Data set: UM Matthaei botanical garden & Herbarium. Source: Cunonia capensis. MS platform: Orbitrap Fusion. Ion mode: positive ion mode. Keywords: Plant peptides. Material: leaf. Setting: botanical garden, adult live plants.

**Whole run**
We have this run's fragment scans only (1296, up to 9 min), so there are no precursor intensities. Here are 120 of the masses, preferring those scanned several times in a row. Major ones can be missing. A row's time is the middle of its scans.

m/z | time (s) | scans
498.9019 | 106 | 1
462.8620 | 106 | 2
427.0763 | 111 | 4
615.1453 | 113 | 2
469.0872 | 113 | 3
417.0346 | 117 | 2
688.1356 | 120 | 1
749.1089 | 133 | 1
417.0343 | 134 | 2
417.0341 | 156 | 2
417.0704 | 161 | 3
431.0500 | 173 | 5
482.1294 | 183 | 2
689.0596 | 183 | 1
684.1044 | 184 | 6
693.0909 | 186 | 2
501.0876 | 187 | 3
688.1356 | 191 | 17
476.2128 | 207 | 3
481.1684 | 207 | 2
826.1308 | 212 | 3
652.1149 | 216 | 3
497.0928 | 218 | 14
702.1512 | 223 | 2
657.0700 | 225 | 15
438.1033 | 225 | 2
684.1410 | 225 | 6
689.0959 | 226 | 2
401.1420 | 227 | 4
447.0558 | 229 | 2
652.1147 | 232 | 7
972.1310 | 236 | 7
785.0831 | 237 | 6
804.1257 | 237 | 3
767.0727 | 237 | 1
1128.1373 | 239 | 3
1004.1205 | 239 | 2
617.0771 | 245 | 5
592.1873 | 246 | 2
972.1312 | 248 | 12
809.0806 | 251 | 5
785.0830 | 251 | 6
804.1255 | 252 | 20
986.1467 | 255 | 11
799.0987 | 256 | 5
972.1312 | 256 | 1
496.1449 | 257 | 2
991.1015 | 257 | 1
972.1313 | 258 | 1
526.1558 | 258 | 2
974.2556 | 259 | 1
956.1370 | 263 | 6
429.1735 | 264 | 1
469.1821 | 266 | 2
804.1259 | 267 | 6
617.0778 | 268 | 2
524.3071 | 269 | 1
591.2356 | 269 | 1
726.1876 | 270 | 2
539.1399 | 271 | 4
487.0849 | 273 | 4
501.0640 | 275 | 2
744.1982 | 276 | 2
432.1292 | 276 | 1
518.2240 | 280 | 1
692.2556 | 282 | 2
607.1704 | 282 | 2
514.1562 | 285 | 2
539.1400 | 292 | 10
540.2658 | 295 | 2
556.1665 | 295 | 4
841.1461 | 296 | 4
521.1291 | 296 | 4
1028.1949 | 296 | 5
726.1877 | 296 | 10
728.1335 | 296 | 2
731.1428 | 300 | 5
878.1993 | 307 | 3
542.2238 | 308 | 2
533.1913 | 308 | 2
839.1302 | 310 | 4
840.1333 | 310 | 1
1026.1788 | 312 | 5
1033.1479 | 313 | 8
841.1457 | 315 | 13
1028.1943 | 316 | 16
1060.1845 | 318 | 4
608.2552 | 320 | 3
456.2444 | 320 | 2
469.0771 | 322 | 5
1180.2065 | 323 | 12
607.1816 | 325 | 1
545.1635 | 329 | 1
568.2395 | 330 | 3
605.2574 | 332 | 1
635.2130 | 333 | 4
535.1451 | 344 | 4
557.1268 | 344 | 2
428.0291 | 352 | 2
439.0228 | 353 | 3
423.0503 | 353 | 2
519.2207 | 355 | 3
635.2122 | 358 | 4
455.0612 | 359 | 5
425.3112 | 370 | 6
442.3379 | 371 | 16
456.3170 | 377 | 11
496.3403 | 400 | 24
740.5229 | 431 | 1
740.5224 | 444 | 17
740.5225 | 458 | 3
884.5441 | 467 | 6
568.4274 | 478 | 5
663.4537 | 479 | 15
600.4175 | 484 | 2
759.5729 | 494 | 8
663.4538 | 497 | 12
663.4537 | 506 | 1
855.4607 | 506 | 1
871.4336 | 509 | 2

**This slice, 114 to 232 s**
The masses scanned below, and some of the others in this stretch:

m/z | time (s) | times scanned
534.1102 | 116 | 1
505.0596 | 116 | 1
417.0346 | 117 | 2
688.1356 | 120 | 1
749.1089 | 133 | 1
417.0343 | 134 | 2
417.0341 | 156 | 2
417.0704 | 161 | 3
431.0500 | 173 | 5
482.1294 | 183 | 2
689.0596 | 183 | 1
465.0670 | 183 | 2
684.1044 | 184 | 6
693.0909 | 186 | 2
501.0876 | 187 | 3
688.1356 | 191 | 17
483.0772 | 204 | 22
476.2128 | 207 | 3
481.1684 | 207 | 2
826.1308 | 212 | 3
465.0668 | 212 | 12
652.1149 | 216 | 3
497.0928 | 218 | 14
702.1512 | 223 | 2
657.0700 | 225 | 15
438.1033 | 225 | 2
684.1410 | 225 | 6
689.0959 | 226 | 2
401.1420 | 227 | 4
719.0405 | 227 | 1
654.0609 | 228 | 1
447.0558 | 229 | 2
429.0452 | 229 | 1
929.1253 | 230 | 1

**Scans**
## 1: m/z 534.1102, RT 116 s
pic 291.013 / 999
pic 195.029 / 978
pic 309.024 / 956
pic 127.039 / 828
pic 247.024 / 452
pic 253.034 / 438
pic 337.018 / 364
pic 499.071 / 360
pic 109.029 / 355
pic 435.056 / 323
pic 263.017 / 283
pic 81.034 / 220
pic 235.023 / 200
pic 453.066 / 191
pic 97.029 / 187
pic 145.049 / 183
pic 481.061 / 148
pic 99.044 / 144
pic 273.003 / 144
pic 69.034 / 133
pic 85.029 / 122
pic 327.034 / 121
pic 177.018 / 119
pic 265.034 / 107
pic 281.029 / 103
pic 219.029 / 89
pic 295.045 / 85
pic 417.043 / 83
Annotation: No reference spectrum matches. Candidate ion formulas, none certain: C20H24NO16+, score 0.53. If C20H24NO16+: fragments: 499.071 C20H19O15+, 481.061 C20H17O14+, 453.066 C19H17O13+, 435.056 C19H15O12+, 337.018 C14H9O10+, 327.034 C13H11O10+, 309.024 C13H9O9+, 295.045 C13H11O8+, 291.013 C13H7O8+, 281.029 C12H9O8+, 265.034 C12H9O7+, 253.034 C11H9O7+, 247.024 C12H7O6+, 235.023 C11H7O6+, 219.029 C11H7O5+, 195.029 C9H7O5+, 177.018 C9H5O4+, 145.049 C6H9O4+, 109.029 C6H5O2+, 99.044 C5H7O2+, 97.029 C5H5O2+, 85.029 C4H5O2+, 81.034 C5H5O+, 69.034 C4H5O+.

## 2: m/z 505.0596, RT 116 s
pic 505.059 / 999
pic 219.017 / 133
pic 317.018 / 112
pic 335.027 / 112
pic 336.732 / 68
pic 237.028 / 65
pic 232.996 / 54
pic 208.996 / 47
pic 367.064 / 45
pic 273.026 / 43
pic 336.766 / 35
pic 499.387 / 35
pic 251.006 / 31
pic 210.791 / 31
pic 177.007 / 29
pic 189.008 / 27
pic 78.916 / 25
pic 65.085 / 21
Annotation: Composition C20H18NaO14+; not identified further. Another ion of the same compound would help confirm this.

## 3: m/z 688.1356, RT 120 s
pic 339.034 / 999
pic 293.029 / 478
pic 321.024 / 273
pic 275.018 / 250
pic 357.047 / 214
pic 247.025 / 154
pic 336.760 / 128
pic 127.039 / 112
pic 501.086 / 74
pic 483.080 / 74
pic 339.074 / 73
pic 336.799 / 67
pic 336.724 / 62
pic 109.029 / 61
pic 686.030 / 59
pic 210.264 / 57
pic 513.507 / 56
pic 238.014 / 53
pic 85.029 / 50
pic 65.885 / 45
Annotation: C27H30NO20+; most likely C27H26O20 as [M+NH4]+. No structure assigned. (p = 0.96). Class: Saccharolipids.
Peaks: 501.086 C20H21O15+ loss of C7H9NO5; 483.080 C20H19O14+; 357.047 C14H13O11+; 339.034 C14H11O10+; 321.024 C14H9O9+; 293.029 C13H9O8+; 275.018 C13H7O7+; 247.025 C12H7O6+; 109.029 C6H5O2+; 85.029 C4H5O2+
Chance of each structure for C27H26O20 [M+NH4]+: O=C(O)CC(C(=O)OCC1OC(OC(=O)c2cc(O)c(O)c(O)c2)C(O)C(O)C1O)C1c2c(cc(O)c(O)c2O)C(=O)OC1C(=O)O 9%; O=C(O)CC(C(=O)O)C1c2c(cc(O)c(O)c2O)C(=O)OC1C(=O)OC1C(CO)OC(OC(=O)c2cc(O)c(O)c(O)c2)C(O)C1O 5%; other 86%

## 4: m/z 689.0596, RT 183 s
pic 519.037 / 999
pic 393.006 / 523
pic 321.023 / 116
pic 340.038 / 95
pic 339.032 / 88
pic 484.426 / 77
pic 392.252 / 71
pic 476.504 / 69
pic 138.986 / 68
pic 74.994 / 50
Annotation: C27H22NaO20+; most likely C27H22O20 as [M+Na]+. No structure assigned. Another ion of the same compound would help confirm this. (p = 0.92).
Peaks: 519.037 C20H16NaO15+ loss of C7H6O5; 393.006 C14H10NaO12+; 339.032 C12H12NaO10+

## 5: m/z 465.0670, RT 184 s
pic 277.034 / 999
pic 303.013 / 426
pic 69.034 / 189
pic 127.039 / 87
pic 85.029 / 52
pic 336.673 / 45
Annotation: Composition C20H17O13+; not identified further. (p = 0.99). Class: Tannins.
Peaks: 277.034 C13H9O7+ loss of C7H8O6; 85.029 C4H5O2+; 69.034 C4H5O+

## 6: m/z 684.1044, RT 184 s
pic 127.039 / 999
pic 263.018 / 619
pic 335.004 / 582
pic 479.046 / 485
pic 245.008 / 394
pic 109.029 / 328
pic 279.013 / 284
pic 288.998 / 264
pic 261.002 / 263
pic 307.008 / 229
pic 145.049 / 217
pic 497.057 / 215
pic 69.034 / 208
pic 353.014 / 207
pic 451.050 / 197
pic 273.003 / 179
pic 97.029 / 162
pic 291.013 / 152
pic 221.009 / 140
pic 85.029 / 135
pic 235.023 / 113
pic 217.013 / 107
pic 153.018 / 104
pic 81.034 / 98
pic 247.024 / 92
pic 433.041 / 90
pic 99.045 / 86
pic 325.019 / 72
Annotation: Elutes with scan 4, and the two masses fit one molecule, C27H22O20, as [M+Na]+ there and [M+NH4]+ here. So this ion is probably C27H26NO20+.
Peaks: 497.057 C20H17O15+ loss of C7H9NO5; 479.046 C20H15O14+; 451.050 C19H15O13+; 433.041 C19H13O12+; 353.014 C14H9O11+; 325.019 C13H9O10+; 307.008 C13H7O9+; 291.013 C13H7O8+; 279.013 C12H7O8+; 263.018 C12H7O7+; 247.024 C12H7O6+; 235.023 C11H7O6+; 153.018 C7H5O4+; 145.049 C6H9O4+; 109.029 C6H5O2+; 99.045 C5H7O2+; 97.029 C5H5O2+; 85.029 C4H5O2+; 81.034 C5H5O+; 69.034 C4H5O+

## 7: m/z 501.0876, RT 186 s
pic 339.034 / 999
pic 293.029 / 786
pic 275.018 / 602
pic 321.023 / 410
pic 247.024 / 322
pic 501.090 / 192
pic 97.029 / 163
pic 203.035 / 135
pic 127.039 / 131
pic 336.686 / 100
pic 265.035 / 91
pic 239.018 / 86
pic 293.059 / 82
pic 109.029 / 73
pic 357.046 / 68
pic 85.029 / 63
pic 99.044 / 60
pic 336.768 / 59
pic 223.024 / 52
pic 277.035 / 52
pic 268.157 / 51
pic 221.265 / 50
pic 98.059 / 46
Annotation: Composition C20H21O15+; not identified further. (p = 0.99).
Peaks: 501.090 C20H21O15+ (precursor); 357.046 C14H13O11+ loss of C6H8O4; 339.034 C14H11O10+ loss of C6H10O5; 321.023 C14H9O9+ loss of C6H12O6; 293.029 C13H9O8+; 277.035 C13H9O7+; 275.018 C13H7O7+; 265.035 C12H9O7+; 247.024 C12H7O6+; 239.018 C10H7O7+; 223.024 C10H7O6+; 203.035 C11H7O4+; 109.029 C6H5O2+; 99.044 C5H7O2+; 97.029 C5H5O2+; 85.029 C4H5O2+

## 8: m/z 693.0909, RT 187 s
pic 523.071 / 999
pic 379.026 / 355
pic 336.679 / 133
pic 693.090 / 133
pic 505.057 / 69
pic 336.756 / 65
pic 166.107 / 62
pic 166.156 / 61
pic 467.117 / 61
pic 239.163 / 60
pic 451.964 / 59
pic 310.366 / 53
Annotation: [M+Na]+ of C27H26O20; a weak lead is O=C(O)CC(C(=O)OC1C(CO)OC(OC(=O)c2cc(O)c(O)c(O)c2)C(O)C1O)C1c2c(cc(O)c(O)c2O)C(=O)OC1C(=O)O or something close to it. Another ion of the same compound would help confirm this. (p = 0.51).
Peaks: 693.090 C27H26NaO20+ (precursor); 505.057 C20H18NaO14+ loss of C7H8O6

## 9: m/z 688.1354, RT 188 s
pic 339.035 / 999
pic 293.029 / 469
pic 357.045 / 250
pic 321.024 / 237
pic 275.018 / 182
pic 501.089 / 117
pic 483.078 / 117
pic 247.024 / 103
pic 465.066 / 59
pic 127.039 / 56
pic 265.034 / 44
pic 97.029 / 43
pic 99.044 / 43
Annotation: Comes out with scan 8, and together they fit one molecule, C27H26O20, as [M+Na]+ there and [M+NH4]+ here. That would make the ion C27H30NO20+.
Peaks: 501.089 C20H21O15+ loss of C7H9NO5; 483.078 C20H19O14+; 465.066 C20H17O13+; 357.045 C14H13O11+; 339.035 C14H11O10+; 321.024 C14H9O9+; 293.029 C13H9O8+; 275.018 C13H7O7+; 265.034 C12H9O7+; 247.024 C12H7O6+; 99.044 C5H7O2+; 97.029 C5H5O2+

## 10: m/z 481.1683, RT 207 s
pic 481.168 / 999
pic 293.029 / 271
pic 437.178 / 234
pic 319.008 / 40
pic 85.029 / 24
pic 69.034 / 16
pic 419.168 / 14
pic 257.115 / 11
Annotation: Composition C21H30NaO11+; not identified further. This scan alone may not settle the call.

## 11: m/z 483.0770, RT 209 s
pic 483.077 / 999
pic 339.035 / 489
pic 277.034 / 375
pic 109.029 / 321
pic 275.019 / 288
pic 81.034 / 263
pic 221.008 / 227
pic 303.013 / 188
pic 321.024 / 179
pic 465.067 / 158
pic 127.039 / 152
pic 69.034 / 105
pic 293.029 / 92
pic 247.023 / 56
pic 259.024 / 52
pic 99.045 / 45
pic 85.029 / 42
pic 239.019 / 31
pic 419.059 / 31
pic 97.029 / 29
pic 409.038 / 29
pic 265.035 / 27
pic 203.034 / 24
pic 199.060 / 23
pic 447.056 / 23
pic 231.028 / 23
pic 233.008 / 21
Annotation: Composition C20H19O14+; not identified further. (p = 0.99).
Peaks: 483.077 C20H19O14+ (precursor); 465.067 C20H17O13+ loss of H2O; 447.056 C20H15O12+ loss of 2 H2O; 419.059 C19H15O11+ loss of CH2O2 + H2O; 339.035 C14H11O10+ loss of C6H8O4; 321.024 C14H9O9+ loss of C6H10O5; 293.029 C13H9O8+ loss of C7H10O6; 277.034 C13H9O7+; 275.019 C13H7O7+; 265.035 C12H9O7+; 259.024 C13H7O6+; 247.023 C12H7O6+; 239.019 C10H7O7+; 231.028 C12H7O5+; 203.034 C11H7O4+; 199.060 C9H11O5+; 109.029 C6H5O2+; 99.045 C5H7O2+; 97.029 C5H5O2+; 85.029 C4H5O2+; 81.034 C5H5O+; 69.034 C4H5O+

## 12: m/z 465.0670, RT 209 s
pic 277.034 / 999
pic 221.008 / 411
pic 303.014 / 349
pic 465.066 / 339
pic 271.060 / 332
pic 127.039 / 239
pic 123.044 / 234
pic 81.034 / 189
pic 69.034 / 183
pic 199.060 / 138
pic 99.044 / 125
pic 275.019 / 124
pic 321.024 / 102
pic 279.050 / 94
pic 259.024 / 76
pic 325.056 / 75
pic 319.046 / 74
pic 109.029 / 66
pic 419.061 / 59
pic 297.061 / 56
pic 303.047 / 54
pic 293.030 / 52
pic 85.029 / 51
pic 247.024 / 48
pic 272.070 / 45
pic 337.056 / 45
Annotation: Composition C20H17O13+; not identified further. (p = 0.99). Class: Tannins.
Peaks: 465.066 C20H17O13+ (precursor); 419.061 C19H15O11+ loss of CH2O2; 337.056 C15H13O9+ loss of C5H4O4; 325.056 C14H13O9+ loss of C6H4O4; 321.024 C14H9O9+ loss of C6H8O4; 319.046 C15H11O8+ loss of C5H6O5; 297.061 C13H13O8+ loss of C7H4O5; 293.030 C13H9O8+ loss of C7H8O5; 279.050 C13H11O7+ loss of C7H6O6; 277.034 C13H9O7+ loss of C7H8O6; 275.019 C13H7O7+ loss of C7H10O6; 271.060 C15H11O5+ loss of C5H6O8; 259.024 C13H7O6+; 247.024 C12H7O6+; 199.060 C9H11O5+; 123.044 C7H7O2+; 109.029 C6H5O2+; 99.044 C5H7O2+; 85.029 C4H5O2+; 81.034 C5H5O+; 69.034 C4H5O+

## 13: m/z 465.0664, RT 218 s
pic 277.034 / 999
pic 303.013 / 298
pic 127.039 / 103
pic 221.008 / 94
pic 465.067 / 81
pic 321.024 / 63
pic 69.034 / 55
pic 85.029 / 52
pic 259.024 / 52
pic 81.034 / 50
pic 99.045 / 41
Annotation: Composition C20H17O13+; not identified further. (p = 0.99). Class: Tannins.
Peaks: 465.067 C20H17O13+ (precursor); 321.024 C14H9O9+ loss of C6H8O4; 277.034 C13H9O7+ loss of C7H8O6; 259.024 C13H7O6+; 99.045 C5H7O2+; 85.029 C4H5O2+; 81.034 C5H5O+; 69.034 C4H5O+

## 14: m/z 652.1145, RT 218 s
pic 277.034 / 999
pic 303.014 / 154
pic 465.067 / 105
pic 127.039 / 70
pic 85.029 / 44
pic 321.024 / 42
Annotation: Level 2: Corilagin | C27H22O18 | [M+NH4]+ | O=C(OC1OC2COC(=O)c3cc(O)c(O)c(O)c3-c3c(cc(O)c(O)c3O)C(=O)OC(C2O)C1O)c1cc(O)c(O)c(O)c1 Isomers are not excluded. Class: Tannins.
Peaks: 465.067 C20H17O13+ loss of C7H9NO5; 321.024 C14H9O9+; 277.034 C13H9O7+; 85.029 C4H5O2+

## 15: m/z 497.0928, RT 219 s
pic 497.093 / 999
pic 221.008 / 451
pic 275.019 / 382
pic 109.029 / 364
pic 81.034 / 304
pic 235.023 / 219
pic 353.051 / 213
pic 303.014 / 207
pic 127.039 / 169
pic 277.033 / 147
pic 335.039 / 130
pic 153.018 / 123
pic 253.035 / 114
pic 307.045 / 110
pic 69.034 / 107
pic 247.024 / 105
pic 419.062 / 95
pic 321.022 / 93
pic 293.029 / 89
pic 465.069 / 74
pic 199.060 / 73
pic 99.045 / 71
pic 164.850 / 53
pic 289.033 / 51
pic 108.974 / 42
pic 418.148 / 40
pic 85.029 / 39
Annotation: Composition C21H21O14+; not identified further. (p = 0.99).
Peaks: 497.093 C21H21O14+ (precursor); 465.069 C20H17O13+ loss of CH4O; 419.062 C19H15O11+ loss of C2H6O3; 353.051 C15H13O10+ loss of C6H8O4; 335.039 C15H11O9+ loss of C6H10O5; 307.045 C14H11O8+ loss of C7H10O6; 293.029 C13H9O8+; 277.033 C13H9O7+; 275.019 C13H7O7+; 253.035 C11H9O7+; 247.024 C12H7O6+; 235.023 C11H7O6+; 199.060 C9H11O5+; 153.018 C7H5O4+; 109.029 C6H5O2+; 99.045 C5H7O2+; 85.029 C4H5O2+; 81.034 C5H5O+; 69.034 C4H5O+

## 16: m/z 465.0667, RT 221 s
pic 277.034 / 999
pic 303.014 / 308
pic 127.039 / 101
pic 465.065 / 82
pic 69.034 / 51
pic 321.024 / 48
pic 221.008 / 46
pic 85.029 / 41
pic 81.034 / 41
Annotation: Composition C20H17O13+; not identified further. (p = 0.99). Class: Tannins.
Peaks: 465.065 C20H17O13+ (precursor); 321.024 C14H9O9+ loss of C6H8O4; 277.034 C13H9O7+ loss of C7H8O6; 85.029 C4H5O2+; 81.034 C5H5O+; 69.034 C4H5O+

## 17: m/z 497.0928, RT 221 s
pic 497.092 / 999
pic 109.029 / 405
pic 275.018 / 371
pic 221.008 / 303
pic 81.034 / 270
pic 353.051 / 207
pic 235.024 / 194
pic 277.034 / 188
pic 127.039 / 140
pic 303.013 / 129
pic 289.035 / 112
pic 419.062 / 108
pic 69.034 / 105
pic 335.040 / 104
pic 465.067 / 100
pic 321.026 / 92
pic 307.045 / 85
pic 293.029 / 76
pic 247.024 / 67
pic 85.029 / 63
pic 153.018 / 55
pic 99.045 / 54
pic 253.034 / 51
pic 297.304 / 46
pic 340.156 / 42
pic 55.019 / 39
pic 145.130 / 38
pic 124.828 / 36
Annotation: Composition C21H21O14+; not identified further. (p = 0.99).
Peaks: 497.092 C21H21O14+ (precursor); 465.067 C20H17O13+ loss of CH4O; 419.062 C19H15O11+ loss of C2H6O3; 353.051 C15H13O10+ loss of C6H8O4; 335.040 C15H11O9+ loss of C6H10O5; 321.026 C14H9O9+ loss of C7H12O5; 307.045 C14H11O8+ loss of C7H10O6; 293.029 C13H9O8+; 289.035 C14H9O7+; 277.034 C13H9O7+; 275.018 C13H7O7+; 253.034 C11H9O7+; 247.024 C12H7O6+; 235.024 C11H7O6+; 153.018 C7H5O4+; 109.029 C6H5O2+; 99.045 C5H7O2+; 85.029 C4H5O2+; 81.034 C5H5O+; 69.034 C4H5O+; 55.019 C3H3O+

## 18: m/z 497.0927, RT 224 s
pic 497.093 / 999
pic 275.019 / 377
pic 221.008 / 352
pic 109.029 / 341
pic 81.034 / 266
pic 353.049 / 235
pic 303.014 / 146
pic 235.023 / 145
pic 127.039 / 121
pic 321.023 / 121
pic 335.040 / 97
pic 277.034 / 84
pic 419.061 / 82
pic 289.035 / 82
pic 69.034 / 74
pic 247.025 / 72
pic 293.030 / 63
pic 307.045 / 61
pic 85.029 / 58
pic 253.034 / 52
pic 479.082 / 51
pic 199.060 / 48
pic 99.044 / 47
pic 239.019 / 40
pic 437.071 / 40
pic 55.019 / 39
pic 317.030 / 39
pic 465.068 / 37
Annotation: Composition C21H21O14+; not identified further. (p = 0.99).
Peaks: 497.093 C21H21O14+ (precursor); 479.082 C21H19O13+ loss of H2O; 465.068 C20H17O13+ loss of CH4O; 437.071 C19H17O12+ loss of C2H4O2; 419.061 C19H15O11+ loss of C2H6O3; 353.049 C15H13O10+ loss of C6H8O4; 335.040 C15H11O9+ loss of C6H10O5; 321.023 C14H9O9+ loss of C7H12O5; 317.030 C15H9O8+ loss of C6H12O6; 307.045 C14H11O8+ loss of C7H10O6; 293.030 C13H9O8+; 289.035 C14H9O7+; 277.034 C13H9O7+; 275.019 C13H7O7+; 253.034 C11H9O7+; 247.025 C12H7O6+; 239.019 C10H7O7+; 235.023 C11H7O6+; 199.060 C9H11O5+; 109.029 C6H5O2+; 99.044 C5H7O2+; 85.029 C4H5O2+; 81.034 C5H5O+; 69.034 C4H5O+; 55.019 C3H3O+

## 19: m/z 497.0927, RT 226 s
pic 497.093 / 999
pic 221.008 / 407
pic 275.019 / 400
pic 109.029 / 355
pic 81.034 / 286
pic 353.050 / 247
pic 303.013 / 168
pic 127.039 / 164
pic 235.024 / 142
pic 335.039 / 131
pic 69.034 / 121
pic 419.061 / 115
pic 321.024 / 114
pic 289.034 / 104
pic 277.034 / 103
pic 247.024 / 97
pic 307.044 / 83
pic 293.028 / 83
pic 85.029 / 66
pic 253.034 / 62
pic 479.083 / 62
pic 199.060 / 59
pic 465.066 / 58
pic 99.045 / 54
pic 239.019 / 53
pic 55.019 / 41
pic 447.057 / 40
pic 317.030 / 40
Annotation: Composition C21H21O14+; not identified further. (p = 0.99).
Peaks: 497.093 C21H21O14+ (precursor); 479.083 C21H19O13+ loss of H2O; 465.066 C20H17O13+ loss of CH4O; 447.057 C20H15O12+; 419.061 C19H15O11+ loss of C2H6O3; 353.050 C15H13O10+ loss of C6H8O4; 335.039 C15H11O9+ loss of C6H10O5; 321.024 C14H9O9+ loss of C7H12O5; 317.030 C15H9O8+ loss of C6H12O6; 307.044 C14H11O8+ loss of C7H10O6; 293.028 C13H9O8+; 289.034 C14H9O7+; 277.034 C13H9O7+; 275.019 C13H7O7+; 253.034 C11H9O7+; 247.024 C12H7O6+; 239.019 C10H7O7+; 235.024 C11H7O6+; 199.060 C9H11O5+; 109.029 C6H5O2+; 99.045 C5H7O2+; 85.029 C4H5O2+; 81.034 C5H5O+; 69.034 C4H5O+; 55.019 C3H3O+

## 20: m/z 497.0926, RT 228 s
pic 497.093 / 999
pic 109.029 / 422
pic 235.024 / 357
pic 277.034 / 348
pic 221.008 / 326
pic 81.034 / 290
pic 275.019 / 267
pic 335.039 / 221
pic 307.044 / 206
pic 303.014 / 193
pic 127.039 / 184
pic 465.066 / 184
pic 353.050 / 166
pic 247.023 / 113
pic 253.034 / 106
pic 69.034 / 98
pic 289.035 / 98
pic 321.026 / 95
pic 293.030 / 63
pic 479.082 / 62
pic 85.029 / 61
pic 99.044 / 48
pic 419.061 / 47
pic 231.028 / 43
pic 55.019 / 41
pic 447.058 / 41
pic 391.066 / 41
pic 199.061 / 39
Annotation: Composition C21H21O14+; not identified further. (p = 0.99).
Peaks: 497.093 C21H21O14+ (precursor); 479.082 C21H19O13+ loss of H2O; 465.066 C20H17O13+ loss of CH4O; 447.058 C20H15O12+; 419.061 C19H15O11+ loss of C2H6O3; 391.066 C18H15O10+ loss of C3H6O4; 353.050 C15H13O10+ loss of C6H8O4; 335.039 C15H11O9+ loss of C6H10O5; 321.026 C14H9O9+ loss of C7H12O5; 307.044 C14H11O8+ loss of C7H10O6; 293.030 C13H9O8+; 289.035 C14H9O7+; 277.034 C13H9O7+; 275.019 C13H7O7+; 253.034 C11H9O7+; 247.023 C12H7O6+; 235.024 C11H7O6+; 231.028 C12H7O5+; 199.061 C9H11O5+; 109.029 C6H5O2+; 99.044 C5H7O2+; 85.029 C4H5O2+; 81.034 C5H5O+; 69.034 C4H5O+; 55.019 C3H3O+

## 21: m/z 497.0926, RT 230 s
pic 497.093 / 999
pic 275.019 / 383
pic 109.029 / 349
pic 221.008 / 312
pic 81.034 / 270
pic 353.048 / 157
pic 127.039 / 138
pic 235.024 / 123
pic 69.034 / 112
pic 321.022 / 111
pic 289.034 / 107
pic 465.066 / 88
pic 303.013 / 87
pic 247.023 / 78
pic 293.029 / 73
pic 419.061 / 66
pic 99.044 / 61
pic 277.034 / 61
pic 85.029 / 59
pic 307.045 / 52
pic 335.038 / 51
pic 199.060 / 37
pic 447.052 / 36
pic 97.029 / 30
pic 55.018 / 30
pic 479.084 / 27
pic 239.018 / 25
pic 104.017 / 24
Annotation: Composition C21H21O14+; not identified further. (p = 0.99).
Peaks: 497.093 C21H21O14+ (precursor); 479.084 C21H19O13+ loss of H2O; 465.066 C20H17O13+ loss of CH4O; 419.061 C19H15O11+ loss of C2H6O3; 307.045 C14H11O8+ loss of C7H10O6; 293.029 C13H9O8+; 289.034 C14H9O7+; 277.034 C13H9O7+; 275.019 C13H7O7+; 247.023 C12H7O6+; 239.018 C10H7O7+; 235.024 C11H7O6+; 199.060 C9H11O5+; 109.029 C6H5O2+; 99.044 C5H7O2+; 97.029 C5H5O2+; 85.029 C4H5O2+; 81.034 C5H5O+; 69.034 C4H5O+; 55.018 C3H3O+

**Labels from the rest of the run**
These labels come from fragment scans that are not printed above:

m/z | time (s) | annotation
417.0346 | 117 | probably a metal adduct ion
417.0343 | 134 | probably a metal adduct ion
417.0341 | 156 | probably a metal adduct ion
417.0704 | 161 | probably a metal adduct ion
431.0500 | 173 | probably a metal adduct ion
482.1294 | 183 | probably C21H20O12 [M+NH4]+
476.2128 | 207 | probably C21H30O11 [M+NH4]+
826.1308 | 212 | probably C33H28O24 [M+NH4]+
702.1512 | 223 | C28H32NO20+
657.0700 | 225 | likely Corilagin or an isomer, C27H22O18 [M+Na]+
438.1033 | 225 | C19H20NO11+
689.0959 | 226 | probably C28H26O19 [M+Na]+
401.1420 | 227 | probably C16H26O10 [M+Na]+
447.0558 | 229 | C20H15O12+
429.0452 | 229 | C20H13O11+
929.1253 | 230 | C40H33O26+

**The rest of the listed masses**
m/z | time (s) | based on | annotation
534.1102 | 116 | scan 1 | unknown
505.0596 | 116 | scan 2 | probably C20H18NaO14+
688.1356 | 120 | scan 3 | probably C27H26O20 [M+NH4]+
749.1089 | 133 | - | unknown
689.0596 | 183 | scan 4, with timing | probably [M+Na]+ of the molecule that gives 684.1044 (C27H22O20)
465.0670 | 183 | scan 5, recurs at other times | C20H17O13+ (perhaps background, or a peak's tail)
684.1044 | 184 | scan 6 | probably C27H22O20 [M+NH4]+
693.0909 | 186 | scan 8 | tentatively O=C(O)CC(C(=O)OC1C(CO)OC(OC(=O)c2cc(O)c(O)c(O)c2)C(O)C1O)C1c2c(cc(O)c(O)c2O)C(=O)OC1C(=O)O or an isomer, C27H26O20 [M+Na]+
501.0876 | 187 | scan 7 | C20H21O15+
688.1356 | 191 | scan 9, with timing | probably [M+NH4]+ of the molecule that gives 693.0909 (C27H26O20)
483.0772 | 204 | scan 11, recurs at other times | C20H19O14+ (perhaps background, or a peak's tail)
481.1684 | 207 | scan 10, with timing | probably [M+Na]+ of the molecule that gives 476.2128 (C21H30O11)
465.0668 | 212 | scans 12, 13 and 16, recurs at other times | C20H17O13+ (perhaps background, or a peak's tail)
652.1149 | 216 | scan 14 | putatively Corilagin or an isomer, C27H22O18 [M+NH4]+
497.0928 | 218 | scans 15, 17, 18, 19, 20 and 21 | C21H21O14+
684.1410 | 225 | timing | probably [M+NH4]+ of the molecule that gives 689.0959 (C28H26O19)
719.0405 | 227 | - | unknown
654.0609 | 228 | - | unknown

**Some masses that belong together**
- At 184 s, 2 masses probably come from one molecule, C27H22O20: 684.1044 [M+NH4]+ and 689.0596 [M+Na]+.
- At 186 s, 2 masses probably come from one molecule, tentatively O=C(O)CC(C(=O)OC1C(CO)OC(OC(=O)c2cc(O)c(O)c(O)c2)C(O)C1O)C1c2c(cc(O)c(O)c2O)C(=O)OC1C(=O)O or an isomer (C27H26O20): 693.0909 [M+Na]+ and 688.1356 [M+NH4]+.
- At 207 s, 2 masses probably come from one molecule, C21H30O11: 476.2128 [M+NH4]+ and 481.1684 [M+Na]+.
- At 226 s, 2 masses probably come from one molecule, C28H26O19: 689.0959 [M+Na]+ and 684.1410 [M+NH4]+.